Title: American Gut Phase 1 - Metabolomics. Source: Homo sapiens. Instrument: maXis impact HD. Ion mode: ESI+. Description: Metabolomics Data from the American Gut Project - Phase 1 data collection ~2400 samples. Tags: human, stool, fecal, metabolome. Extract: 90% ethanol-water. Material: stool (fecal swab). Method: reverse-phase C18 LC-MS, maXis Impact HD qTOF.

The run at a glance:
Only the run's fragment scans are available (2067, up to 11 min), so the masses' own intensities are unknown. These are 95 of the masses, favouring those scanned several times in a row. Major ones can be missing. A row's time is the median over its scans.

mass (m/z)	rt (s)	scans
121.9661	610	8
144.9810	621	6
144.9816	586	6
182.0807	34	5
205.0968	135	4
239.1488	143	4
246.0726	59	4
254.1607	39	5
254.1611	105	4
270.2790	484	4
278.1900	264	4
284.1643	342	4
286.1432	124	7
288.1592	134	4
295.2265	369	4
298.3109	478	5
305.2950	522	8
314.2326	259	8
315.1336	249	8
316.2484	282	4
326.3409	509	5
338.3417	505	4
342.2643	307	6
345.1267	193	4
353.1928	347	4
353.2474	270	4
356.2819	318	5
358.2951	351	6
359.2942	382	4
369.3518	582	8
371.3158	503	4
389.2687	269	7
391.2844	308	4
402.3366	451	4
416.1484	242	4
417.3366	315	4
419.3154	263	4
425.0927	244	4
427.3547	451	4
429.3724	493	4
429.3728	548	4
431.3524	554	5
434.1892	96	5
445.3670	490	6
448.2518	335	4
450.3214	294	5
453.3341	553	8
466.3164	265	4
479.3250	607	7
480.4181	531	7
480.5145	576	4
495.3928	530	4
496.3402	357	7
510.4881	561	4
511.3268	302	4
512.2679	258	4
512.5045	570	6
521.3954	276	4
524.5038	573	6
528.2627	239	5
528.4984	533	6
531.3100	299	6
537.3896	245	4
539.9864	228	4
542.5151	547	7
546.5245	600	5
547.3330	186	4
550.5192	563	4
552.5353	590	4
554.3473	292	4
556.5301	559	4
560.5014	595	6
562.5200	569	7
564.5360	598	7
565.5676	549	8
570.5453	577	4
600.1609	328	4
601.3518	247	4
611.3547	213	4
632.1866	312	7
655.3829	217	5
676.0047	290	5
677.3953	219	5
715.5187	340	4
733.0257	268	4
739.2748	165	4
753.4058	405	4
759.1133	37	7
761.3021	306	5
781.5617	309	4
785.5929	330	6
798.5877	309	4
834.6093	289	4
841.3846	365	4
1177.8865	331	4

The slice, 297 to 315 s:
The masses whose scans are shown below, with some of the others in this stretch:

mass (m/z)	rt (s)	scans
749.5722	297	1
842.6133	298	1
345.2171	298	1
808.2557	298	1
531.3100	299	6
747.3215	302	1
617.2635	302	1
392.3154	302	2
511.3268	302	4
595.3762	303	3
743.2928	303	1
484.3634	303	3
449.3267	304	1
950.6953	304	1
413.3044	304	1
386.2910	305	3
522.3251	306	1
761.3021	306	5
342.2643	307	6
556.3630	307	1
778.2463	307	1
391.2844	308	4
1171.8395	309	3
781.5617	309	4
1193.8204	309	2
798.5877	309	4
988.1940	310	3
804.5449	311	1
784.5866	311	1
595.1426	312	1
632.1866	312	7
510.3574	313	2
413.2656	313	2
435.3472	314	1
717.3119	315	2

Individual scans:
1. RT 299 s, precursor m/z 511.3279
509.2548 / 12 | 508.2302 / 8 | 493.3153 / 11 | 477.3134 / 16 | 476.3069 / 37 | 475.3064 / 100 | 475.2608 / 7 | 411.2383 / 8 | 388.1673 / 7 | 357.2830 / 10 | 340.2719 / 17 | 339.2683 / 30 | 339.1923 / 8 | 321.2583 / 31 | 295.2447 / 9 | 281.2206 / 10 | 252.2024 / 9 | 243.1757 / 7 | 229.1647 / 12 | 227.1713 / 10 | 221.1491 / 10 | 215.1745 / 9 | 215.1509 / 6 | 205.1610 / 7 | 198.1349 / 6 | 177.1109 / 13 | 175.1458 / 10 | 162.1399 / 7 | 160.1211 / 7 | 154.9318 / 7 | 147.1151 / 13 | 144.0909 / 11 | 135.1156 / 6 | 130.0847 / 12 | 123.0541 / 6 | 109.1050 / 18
Ion formula probably C29H43N4O4+.

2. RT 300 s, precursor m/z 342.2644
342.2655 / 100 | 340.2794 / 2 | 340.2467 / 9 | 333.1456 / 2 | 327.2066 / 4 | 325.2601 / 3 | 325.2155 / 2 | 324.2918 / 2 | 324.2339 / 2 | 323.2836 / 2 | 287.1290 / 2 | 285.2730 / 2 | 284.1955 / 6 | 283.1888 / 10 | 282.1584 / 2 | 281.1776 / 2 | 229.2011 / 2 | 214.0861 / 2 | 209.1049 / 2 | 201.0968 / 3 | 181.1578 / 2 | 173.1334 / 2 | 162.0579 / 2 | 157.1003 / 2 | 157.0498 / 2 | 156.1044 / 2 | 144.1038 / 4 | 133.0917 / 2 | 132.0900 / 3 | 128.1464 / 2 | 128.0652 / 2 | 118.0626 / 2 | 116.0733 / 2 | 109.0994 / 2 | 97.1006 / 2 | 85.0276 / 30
Mass differences fit C3H9N to 283.1888. Candidate ion formulas, none certain: C19H36NO4+ 0.52. If C19H36NO4+: fragment formulas: 283.1888 C16H27O4+, 181.1578 C12H21O+, 157.1003 C12H13+, 157.0498 C7H9O4+, 97.1006 C7H13+, 85.0276 C4H5O2+. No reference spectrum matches.

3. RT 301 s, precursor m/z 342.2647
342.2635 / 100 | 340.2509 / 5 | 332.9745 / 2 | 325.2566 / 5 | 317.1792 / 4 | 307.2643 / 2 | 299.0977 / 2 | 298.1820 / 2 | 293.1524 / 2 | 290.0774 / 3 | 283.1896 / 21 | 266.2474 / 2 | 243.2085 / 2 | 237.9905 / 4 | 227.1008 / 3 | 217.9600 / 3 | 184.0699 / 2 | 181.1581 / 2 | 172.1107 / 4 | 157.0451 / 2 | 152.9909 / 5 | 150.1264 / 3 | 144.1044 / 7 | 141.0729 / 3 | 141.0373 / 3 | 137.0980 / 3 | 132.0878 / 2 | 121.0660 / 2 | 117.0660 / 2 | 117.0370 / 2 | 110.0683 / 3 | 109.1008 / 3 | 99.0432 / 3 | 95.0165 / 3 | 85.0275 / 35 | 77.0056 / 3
Ion formula probably C19H36NO4+. A better scan would help confirm this. (p = 0.88).
Peak assignments: 342.2635 C19H36NO4+ (precursor) | 283.1896 C16H27O4+ loss of C3H9N | 266.2474 C17H32NO+ loss of C2H4O3 | 181.1581 C12H21O+ loss of C7H15NO3 | 172.1107 C12H14N+ | 150.1264 C10H16N+ loss of C9H20O4 | 109.1008 C8H13+ | 99.0432 C5H7O2+ | 85.0275 C4H5O2+

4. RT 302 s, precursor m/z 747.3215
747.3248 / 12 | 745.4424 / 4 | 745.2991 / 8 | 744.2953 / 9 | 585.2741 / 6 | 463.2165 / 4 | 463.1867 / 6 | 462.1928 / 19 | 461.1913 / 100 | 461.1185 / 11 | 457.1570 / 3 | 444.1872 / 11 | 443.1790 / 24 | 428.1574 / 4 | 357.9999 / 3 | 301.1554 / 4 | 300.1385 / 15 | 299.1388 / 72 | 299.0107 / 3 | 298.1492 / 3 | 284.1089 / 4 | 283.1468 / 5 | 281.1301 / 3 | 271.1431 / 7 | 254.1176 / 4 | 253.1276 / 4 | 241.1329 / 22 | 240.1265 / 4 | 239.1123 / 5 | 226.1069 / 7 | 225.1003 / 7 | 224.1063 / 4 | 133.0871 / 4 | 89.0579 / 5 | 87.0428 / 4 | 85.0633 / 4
Tentatively C=CC1=C(C)C(=Cc2[nH]c(Cc3[nH]c(C=C4NC(=O)C(C)=C4C=C)c(C)c3CCC(=O)OCC3OC(O)C(O)C(O)C3O)c(CCC(=O)O)c2C)NC1=O or a related isomer (C39H46N4O11, [M+H]+). (p = 0.52).
Peak assignments: 747.3248 C39H47N4O11+ (precursor) | 461.1913 C23H29N2O8+ | 461.1185 C21H21N2O10+ | 444.1872 C23H28N2O7+• | 443.1790 C23H27N2O7+ | 428.1574 C25H22N3O4+ | 300.1385 C9H22N3O8+ | 299.1388 C17H19N2O3+ | 283.1468 C22H19+ | 271.1431 C16H19N2O2+ | 254.1176 C16H16NO2+ | 241.1329 C15H17N2O+ | 226.1069 C11H16NO4+ | 87.0428 C4H7O2+
Structure candidates for C39H46N4O11 [M+H]+, most likely first: C=CC1=C(C)C(=Cc2[nH]c(Cc3[nH]c(C=C4NC(=O)C(C)=C4C=C)c(C)c3CCC(=O)OCC3OC(O)C(O)C(O)C3O)c(CCC(=O)O)c2C)NC1=O 0.08 | C=CC1=C(C)C(=Cc2[nH]c(Cc3[nH]c(C=C4NC(=O)C(C)=C4C=C)c(C)c3CCC(=O)O)c(CCC(=O)OC3OC(CO)C(O)C(O)C3O)c2C)NC1=O 0.08 | C=CC1=C(C)C(=Cc2[nH]c(Cc3[nH]c(C=C4NC(=O)C(C)=C4C=C)c(C)c3CCC(=O)O)c(CCC(=O)OC3C(O)OC(CO)C(O)C3O)c2C)NC1=O (in silico) 0.03 | none of these 0.81

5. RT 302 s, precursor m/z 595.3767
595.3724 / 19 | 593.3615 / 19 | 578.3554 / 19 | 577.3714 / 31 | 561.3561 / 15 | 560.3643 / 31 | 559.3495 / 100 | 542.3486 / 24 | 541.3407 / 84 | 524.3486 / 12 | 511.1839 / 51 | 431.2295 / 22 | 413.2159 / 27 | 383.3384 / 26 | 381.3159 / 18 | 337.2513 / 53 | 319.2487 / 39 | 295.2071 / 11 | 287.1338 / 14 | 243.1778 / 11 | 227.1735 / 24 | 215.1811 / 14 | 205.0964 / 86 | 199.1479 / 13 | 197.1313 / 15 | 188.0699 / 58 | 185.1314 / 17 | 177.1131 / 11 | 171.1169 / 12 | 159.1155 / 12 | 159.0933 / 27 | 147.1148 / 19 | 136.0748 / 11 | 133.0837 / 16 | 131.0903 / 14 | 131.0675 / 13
Ion formula probably C35H51N2O6+. A better scan would help confirm this. (p = 0.57).
Peak assignments: 595.3724 C35H51N2O6+ (precursor) | 559.3495 C35H47N2O4+ loss of 2 H2O | 542.3486 C35H46N2O3+• | 541.3407 C35H45N2O3+ loss of 3 H2O | 524.3486 C33H48O5+• | 431.2295 C24H33NO6+• | 337.2513 C24H33O+ | 319.2487 C20H33NO2+• | 205.0964 C11H13N2O2+ | 199.1479 C15H19+ | 197.1313 C15H17+ | 188.0699 C11H10NO2+ | 185.1314 C14H17+ | 171.1169 C13H15+ | 159.1155 C12H15+ | 136.0748 C8H10NO+
Structure candidates for C35H50N2O6 [M+H]+, most likely first: Trp-CA, CC(CCC(=O)NC(Cc1c[nH]c2ccccc12)C(=O)O)C1CCC2C3C(O)CC4CC(O)CCC4(C)C3CC(O)C12C 0.38 | none of these 0.62

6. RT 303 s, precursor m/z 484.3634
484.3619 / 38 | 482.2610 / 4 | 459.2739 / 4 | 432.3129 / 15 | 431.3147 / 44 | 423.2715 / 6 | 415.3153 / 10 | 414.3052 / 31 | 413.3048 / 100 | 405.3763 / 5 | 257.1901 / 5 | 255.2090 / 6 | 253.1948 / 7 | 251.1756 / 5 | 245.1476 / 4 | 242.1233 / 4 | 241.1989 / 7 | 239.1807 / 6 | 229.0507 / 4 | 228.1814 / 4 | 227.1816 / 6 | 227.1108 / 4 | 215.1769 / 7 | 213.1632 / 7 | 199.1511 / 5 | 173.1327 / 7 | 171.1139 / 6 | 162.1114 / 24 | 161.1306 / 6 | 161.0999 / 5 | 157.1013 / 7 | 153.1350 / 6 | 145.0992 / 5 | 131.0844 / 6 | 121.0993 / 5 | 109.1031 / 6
Ion formula C27H50NO6+; adduct and structure open. (p = 0.99). Class: Steroids and steroid derivatives.
Peak assignments: 484.3619 C27H50NO6+ (precursor) | 431.3147 C27H43O4+ loss of 2 H2O + NH3 | 413.3048 C27H41O3+ | 255.2090 C19H27+ | 253.1948 C19H25+ | 213.1632 C16H21+ | 173.1327 C13H17+ | 162.1114 C7H16NO3+ | 157.1013 C12H13+ | 131.0844 C10H11+

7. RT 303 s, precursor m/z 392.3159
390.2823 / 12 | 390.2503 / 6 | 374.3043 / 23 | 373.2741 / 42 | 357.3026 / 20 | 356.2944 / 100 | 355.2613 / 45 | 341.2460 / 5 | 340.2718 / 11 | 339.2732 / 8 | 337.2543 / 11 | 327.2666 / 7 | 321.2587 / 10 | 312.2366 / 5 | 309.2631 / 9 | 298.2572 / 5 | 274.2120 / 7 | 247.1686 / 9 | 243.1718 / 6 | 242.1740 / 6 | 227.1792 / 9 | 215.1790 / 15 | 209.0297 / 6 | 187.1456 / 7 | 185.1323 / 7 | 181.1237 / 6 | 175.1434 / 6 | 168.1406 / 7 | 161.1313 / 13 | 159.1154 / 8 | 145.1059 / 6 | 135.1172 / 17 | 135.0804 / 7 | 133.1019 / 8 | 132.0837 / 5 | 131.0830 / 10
Ion formula C24H42NO3+; adduct and structure open. A better scan would help confirm this. (p = 0.98).
Peak assignments: 374.3043 C24H40NO2+ loss of H2O | 356.2944 C24H38NO+ loss of 2 H2O | 327.2666 C23H35O+ | 247.1686 C16H23O2+ loss of C8H19NO | 242.1740 C13H24NO3+ loss of C11H18 | 215.1790 C16H23+ loss of C8H19NO3 | 185.1323 C14H17+ | 161.1313 C12H17+ | 159.1154 C12H15+ | 135.1172 C10H15+ | 135.0804 C9H11O+
Structure candidates for C24H41NO3 [M+H]+, most likely first: CC(CCC(N)=O)C1CCC2C3CCC4CC(O)CCC4(C)C3CC(O)C12C 0.19 | CC(CCC(N)=O)C1CCC2C3C(O)CC4CC(O)CCC4(C)C3CCC12C 0.12 | CC(CCC(=O)O)C1CCC2C3CCC4CC(N)CCC4(C)C3CC(O)C12C 0.07 | CC(CCC(=O)NO)C1CCC2C3CCC4CC(O)CCC4(C)C3CCC12C 0.04 | none of these 0.58

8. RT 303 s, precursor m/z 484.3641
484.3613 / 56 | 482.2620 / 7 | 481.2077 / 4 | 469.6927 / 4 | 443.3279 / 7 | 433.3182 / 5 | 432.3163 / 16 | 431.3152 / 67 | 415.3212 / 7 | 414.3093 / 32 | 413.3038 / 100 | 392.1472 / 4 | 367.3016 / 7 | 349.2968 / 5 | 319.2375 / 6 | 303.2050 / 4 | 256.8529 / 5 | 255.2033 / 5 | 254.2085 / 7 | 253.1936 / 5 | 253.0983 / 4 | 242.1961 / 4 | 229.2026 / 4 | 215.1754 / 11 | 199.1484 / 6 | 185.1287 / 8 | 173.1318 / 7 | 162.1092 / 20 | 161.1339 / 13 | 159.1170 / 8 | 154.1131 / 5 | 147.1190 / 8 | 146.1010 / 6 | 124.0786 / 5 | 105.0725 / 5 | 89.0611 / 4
Likely formula C27H46O6 ([M+NH4]+, ion C27H50NO6+). (p = 0.72).
Peak assignments: 484.3613 C27H50NO6+ (precursor) | 431.3152 C27H43O4+ loss of 2 H2O + NH3 | 413.3038 C27H41O3+ | 253.1936 C19H25+ | 173.1318 C13H17+ | 159.1170 C12H15+
Structure candidates for C27H46O6 [M+NH4]+, most likely first: CC(CCC(O)C(C)C(=O)O)C1CCC2C3C(O)CC4CC(O)CCC4(C)C3CC(O)C12C 0.08 | COCCOC(=O)CCC(C)C1CCC2C3C(O)CC4CC(O)CCC4(C)C3CC(O)C12C 0.07 | CC(CC(O)CC(C)C1CCC2C3C(O)CC4CC(O)CCC4(C)C3CC(O)C12C)C(=O)O 0.06 | none of these 0.79

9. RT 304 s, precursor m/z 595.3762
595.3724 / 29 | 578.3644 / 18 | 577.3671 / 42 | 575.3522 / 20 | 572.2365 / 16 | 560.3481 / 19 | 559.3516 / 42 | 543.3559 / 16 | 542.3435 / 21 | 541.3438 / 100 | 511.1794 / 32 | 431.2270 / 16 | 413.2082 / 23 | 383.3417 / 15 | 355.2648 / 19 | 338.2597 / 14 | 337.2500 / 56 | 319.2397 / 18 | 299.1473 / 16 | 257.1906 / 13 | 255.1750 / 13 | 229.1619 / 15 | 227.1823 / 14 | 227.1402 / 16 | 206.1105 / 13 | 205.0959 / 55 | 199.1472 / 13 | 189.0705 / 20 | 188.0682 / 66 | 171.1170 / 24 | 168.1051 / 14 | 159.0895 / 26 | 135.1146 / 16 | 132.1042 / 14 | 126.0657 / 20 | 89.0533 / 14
Ion formula probably C35H51N2O6+. A better scan would help confirm this.

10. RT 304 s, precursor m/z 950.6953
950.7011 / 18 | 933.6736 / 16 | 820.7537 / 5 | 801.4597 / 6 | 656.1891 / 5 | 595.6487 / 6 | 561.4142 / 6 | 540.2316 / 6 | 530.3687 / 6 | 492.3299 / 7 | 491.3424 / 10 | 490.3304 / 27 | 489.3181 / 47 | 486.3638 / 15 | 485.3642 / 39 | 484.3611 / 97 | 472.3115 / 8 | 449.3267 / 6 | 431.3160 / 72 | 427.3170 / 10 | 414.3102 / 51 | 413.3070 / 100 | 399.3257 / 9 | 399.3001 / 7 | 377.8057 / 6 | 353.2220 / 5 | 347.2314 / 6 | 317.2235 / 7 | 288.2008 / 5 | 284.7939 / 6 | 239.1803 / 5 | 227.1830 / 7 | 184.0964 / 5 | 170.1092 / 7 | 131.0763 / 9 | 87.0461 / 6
Comes out with scan 8, and the two masses fit one molecule, C27H46O6, as [M+NH4]+ there and [2M+NH4]+ here. So this ion is probably C54H96NO12+.
Peak assignments: 561.4142 C34H57O6+ | 530.3687 C28H52NO8+ | 492.3299 C28H46NO6+ | 490.3304 C32H44NO3+ | 489.3181 C29H45O6+ | 484.3611 C27H50NO6+ | 472.3115 C21H46NO10+ | 431.3160 C30H41NO+• | 414.3102 C27H42O3+• | 413.3070 C30H39N+• | 399.3257 C27H43O2+ | 184.0964 C9H14NO3+

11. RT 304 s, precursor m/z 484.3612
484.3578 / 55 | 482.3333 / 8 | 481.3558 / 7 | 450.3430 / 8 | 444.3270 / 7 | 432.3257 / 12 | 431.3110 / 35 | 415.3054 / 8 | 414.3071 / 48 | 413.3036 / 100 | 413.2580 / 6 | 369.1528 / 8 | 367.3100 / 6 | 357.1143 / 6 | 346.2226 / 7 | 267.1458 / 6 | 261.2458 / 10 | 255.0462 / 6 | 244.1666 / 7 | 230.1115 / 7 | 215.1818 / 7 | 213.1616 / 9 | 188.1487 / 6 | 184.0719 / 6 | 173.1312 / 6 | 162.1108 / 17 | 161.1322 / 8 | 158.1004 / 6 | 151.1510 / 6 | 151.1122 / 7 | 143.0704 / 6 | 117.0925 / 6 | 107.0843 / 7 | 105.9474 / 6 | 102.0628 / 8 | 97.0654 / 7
Fragments with one fitting formula: 173.1312 C13H17+, 161.1322 C12H17+. No formula scored well. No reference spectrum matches.

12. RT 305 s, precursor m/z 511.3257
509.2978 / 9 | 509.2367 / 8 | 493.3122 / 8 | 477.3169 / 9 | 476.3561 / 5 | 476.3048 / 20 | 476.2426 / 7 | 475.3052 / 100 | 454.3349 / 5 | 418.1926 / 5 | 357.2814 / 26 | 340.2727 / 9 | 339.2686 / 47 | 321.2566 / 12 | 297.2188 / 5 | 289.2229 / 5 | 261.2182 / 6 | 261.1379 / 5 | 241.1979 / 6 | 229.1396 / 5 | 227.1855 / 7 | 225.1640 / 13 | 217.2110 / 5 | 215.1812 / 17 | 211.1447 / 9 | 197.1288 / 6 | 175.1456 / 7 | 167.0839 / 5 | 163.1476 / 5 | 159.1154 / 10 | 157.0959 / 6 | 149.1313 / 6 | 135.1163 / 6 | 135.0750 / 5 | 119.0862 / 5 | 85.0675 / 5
Ion formula probably C28H47O8+.

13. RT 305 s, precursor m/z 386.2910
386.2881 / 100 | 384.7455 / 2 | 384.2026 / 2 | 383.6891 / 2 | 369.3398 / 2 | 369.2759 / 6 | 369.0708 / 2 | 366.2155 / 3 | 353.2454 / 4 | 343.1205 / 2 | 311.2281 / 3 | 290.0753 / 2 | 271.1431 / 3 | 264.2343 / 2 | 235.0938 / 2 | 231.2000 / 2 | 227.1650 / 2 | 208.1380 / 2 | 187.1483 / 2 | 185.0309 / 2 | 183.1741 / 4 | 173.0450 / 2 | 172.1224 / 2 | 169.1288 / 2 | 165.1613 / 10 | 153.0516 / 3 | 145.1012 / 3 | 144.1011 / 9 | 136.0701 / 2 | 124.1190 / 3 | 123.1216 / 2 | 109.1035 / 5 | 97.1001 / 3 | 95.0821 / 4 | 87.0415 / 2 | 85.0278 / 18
[M+H]+ of CAR 14:1;O, C21H39NO5 (rule-based lipid annotation).
Peak assignments: 386.2881 C21H40NO5+ (precursor) | 187.1483 C14H19+ | 183.1741 C12H23O+ | 145.1012 C11H13+ | 144.1011 C7H14NO2+ | 97.1001 C7H13+ | 85.0278 C4H5O2+

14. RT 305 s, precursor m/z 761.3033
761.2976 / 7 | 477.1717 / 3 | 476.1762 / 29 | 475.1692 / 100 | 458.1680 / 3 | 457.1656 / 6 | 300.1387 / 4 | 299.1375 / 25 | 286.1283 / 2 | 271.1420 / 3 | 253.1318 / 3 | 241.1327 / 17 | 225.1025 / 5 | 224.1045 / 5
Likely formula C39H44N4O12 ([M+H]+, ion C39H45N4O12+). (p = 0.86). Class: Tetrapyrroles and derivatives.
Peak assignments: 761.2976 C39H45N4O12+ (precursor) | 476.1762 C20H30NO12+ | 475.1692 C23H27N2O9+ | 299.1375 C17H19N2O3+ | 241.1327 C15H17N2O+
Structure candidates for C39H44N4O12 [M+H]+, most likely first: Bilirubin glucuronide, C=CC1=C(C)C(=Cc2[nH]c(Cc3[nH]c(C=C4NC(=O)C(C)=C4C=C)c(C)c3CCC(=O)O)c(CCC(=O)OC3OC(C(=O)O)C(O)C(O)C3O)c2C)NC1=O 0.22 | mono(glucosyluronic acid)bilirubin, C=CC1=C(C)C(=Cc2[nH]c(Cc3[nH]c(C=C4NC(=O)C(C)=C4C=C)c(C)c3CCC(=O)OC3OC(C(=O)O)C(O)C(O)C3O)c(CCC(=O)O)c2C)NC1=O 0.13 | C=CC1=C(C)C(=Cc2[nH]c(Cc3[nH]c(C=C4NC(=O)C(C)=C4C=C)c(C)c3CCC(=O)O)c(CCC(=O)OC3C(O)OC(C(=O)O)C(O)C3O)c2C)NC1=O 0.12 | C=CC1=C(C)C(=Cc2[nH]c(Cc3[nH]c(C=C4NC(=O)C(C)=C4C=C)c(C)c3CCC(=O)OC3C(O)C(O)OC(C(=O)O)C3O)c(CCC(=O)O)c2C)NC1=O 0.04 | C=CC1=C(C)C(=Cc2[nH]c(Cc3[nH]c(C=C4NC(=O)C(C)=C4C=C)c(C)c3CCC(=O)O)c(CCC(=O)OC3C(O)C(O)OC(C(=O)O)C3O)c2C)NC1=O 0.03 | none of these 0.46

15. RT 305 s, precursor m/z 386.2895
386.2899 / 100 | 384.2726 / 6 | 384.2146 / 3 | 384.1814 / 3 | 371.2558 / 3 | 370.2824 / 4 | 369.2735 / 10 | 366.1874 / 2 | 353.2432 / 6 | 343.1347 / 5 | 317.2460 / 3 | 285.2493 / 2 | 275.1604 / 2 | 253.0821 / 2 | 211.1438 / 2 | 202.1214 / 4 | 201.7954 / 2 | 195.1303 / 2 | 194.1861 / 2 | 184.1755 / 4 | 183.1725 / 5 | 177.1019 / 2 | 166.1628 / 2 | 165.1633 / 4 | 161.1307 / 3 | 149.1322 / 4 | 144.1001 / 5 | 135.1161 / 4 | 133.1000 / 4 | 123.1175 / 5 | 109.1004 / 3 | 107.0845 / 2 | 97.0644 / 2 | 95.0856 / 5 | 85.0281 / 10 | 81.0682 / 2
CAR 14:1;O, C21H39NO5, [M+H]+; acylcarnitine by its class-specific fragments.
Peak assignments: 386.2899 C21H40NO5+ (precursor) | 202.1214 C13H16NO+ | 165.1633 C12H21+ | 149.1322 C11H17+ | 135.1161 C10H15+ | 133.1000 C10H13+ | 109.1004 C8H13+ | 107.0845 C8H11+ | 97.0644 C6H9O+ | 95.0856 C7H11+ | 85.0281 C4H5O2+

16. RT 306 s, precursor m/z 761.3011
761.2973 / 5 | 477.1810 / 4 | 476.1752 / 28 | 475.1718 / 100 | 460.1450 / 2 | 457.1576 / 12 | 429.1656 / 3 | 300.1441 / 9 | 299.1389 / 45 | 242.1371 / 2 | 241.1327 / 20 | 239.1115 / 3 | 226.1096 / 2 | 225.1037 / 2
Likely formula C39H44N4O12 ([M+H]+, ion C39H45N4O12+). (p = 0.87).
Peak assignments: 761.2973 C39H45N4O12+ (precursor) | 457.1576 C23H25N2O8+ | 299.1389 C17H19N2O3+ | 241.1327 C15H17N2O+
Structure candidates for C39H44N4O12 [M+H]+, most likely first: Bilirubin glucuronide, C=CC1=C(C)C(=Cc2[nH]c(Cc3[nH]c(C=C4NC(=O)C(C)=C4C=C)c(C)c3CCC(=O)O)c(CCC(=O)OC3OC(C(=O)O)C(O)C(O)C3O)c2C)NC1=O 0.22 | mono(glucosyluronic acid)bilirubin, C=CC1=C(C)C(=Cc2[nH]c(Cc3[nH]c(C=C4NC(=O)C(C)=C4C=C)c(C)c3CCC(=O)OC3OC(C(=O)O)C(O)C(O)C3O)c(CCC(=O)O)c2C)NC1=O 0.13 | C=CC1=C(C)C(=Cc2[nH]c(Cc3[nH]c(C=C4NC(=O)C(C)=C4C=C)c(C)c3CCC(=O)O)c(CCC(=O)OC3C(O)OC(C(=O)O)C(O)C3O)c2C)NC1=O 0.12 | C=CC1=C(C)C(=Cc2[nH]c(Cc3[nH]c(C=C4NC(=O)C(C)=C4C=C)c(C)c3CCC(=O)OC3C(O)C(O)OC(C(=O)O)C3O)c(CCC(=O)O)c2C)NC1=O 0.04 | C=CC1=C(C)C(=Cc2[nH]c(Cc3[nH]c(C=C4NC(=O)C(C)=C4C=C)c(C)c3CCC(=O)O)c(CCC(=O)OC3C(O)C(O)OC(C(=O)O)C3O)c2C)NC1=O 0.03 | none of these 0.46

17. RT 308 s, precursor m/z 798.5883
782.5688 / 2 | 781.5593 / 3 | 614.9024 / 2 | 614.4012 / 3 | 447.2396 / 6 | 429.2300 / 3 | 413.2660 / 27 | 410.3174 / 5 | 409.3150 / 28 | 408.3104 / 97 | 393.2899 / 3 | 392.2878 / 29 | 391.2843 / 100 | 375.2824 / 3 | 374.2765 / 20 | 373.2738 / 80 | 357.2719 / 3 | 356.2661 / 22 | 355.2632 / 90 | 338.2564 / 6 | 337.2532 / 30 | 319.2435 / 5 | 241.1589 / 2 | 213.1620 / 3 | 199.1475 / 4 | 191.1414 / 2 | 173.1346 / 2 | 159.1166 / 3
Ion formula C48H80NO8+; adduct and structure open. Another ion of the same compound would help confirm this. (p = 0.95).
Peak assignments: 413.2660 C26H37O4+ | 408.3104 C24H42NO4+ | 391.2843 C27H37NO+• | 373.2738 C27H35N+• | 355.2632 C24H35O2+

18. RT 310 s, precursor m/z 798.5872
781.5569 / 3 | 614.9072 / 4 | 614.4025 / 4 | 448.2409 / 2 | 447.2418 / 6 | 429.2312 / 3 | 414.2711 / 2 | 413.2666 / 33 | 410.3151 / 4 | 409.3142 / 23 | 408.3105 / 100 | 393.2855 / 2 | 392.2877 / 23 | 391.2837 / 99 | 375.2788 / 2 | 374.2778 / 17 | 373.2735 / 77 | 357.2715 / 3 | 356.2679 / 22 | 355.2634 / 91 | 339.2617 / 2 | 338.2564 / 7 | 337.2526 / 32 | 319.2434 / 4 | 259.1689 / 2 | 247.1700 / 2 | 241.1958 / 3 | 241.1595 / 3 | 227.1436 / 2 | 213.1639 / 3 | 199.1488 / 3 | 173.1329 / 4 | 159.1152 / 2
Ion formula C48H80NO8+; adduct and structure open. Another ion of the same compound would help confirm this. (p = 0.94).
Peak assignments: 413.2666 C26H37O4+ | 408.3105 C24H42NO4+ | 391.2837 C24H39O4+ | 373.2735 C24H37O3+ | 337.2526 C24H33O+

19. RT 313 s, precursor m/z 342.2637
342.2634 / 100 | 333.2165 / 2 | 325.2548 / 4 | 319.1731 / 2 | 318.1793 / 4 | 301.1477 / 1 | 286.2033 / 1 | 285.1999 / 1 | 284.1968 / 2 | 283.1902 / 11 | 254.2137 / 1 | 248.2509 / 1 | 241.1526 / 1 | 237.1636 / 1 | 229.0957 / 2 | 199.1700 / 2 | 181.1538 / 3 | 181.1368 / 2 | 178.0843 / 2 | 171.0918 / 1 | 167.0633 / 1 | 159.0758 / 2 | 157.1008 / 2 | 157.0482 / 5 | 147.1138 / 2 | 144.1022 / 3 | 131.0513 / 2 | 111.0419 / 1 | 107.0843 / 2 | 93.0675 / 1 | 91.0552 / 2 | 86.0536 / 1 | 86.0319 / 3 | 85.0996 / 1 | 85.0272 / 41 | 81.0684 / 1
CAR 12:1, C19H35NO4, [M+H]+; acylcarnitine by its class-specific fragments.
Peak assignments: 342.2634 C19H36NO4+ (precursor) | 283.1902 C16H27O4+ loss of C3H9N | 157.1008 C12H13+ | 157.0482 C7H9O4+ loss of C12H27N | 144.1022 C7H14NO2+ loss of C12H22O2 | 107.0843 C8H11+ | 85.0272 C4H5O2+

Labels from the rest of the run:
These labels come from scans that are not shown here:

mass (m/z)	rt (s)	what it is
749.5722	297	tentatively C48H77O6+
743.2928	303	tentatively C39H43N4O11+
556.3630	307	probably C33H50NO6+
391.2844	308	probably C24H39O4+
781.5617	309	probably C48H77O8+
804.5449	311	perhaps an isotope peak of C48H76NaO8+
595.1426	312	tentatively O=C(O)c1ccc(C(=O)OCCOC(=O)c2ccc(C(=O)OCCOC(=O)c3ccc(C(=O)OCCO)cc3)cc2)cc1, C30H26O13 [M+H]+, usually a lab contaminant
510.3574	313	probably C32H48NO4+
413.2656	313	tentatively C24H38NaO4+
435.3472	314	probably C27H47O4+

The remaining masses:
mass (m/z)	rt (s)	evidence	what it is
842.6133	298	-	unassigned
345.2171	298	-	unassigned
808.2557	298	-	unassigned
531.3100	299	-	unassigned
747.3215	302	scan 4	tentatively C=CC1=C(C)C(=Cc2[nH]c(Cc3[nH]c(C=C4NC(=O)C(C)=C4C=C)c(C)c3CCC(=O)OCC3OC(O)C(O)C(O)C3O)c(CCC(=O)O)c2C)NC1=O or an isomer, C39H46N4O11 [M+H]+
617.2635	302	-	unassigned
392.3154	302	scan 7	probably C24H42NO3+
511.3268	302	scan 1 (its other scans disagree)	tentatively C29H43N4O4+
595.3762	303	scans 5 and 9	tentatively C35H51N2O6+
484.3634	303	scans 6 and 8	probably C27H46O6 [M+NH4]+
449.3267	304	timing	probably [M+H-H2O]+ of the molecule that gives 484.3634 (C27H46O6)
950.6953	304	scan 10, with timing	probably [2M+NH4]+ of the molecule that gives 484.3634 (C27H46O6)
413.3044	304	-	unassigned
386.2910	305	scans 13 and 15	CAR 14:1;O, C21H39NO5 [M+H]+
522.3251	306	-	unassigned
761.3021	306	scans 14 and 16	probably C39H44N4O12 [M+H]+
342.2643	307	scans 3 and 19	CAR 12:1, C19H35NO4 [M+H]+
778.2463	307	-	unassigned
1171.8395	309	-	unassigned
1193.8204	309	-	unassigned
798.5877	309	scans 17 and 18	probably C48H80NO8+
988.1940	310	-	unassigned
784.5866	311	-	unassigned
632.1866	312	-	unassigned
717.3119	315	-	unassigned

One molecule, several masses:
- At 303 s, 3 masses probably come from one molecule, C27H46O6: 484.3634 [M+NH4]+, 449.3267 [M+H-H2O]+ and 950.6953 [2M+NH4]+.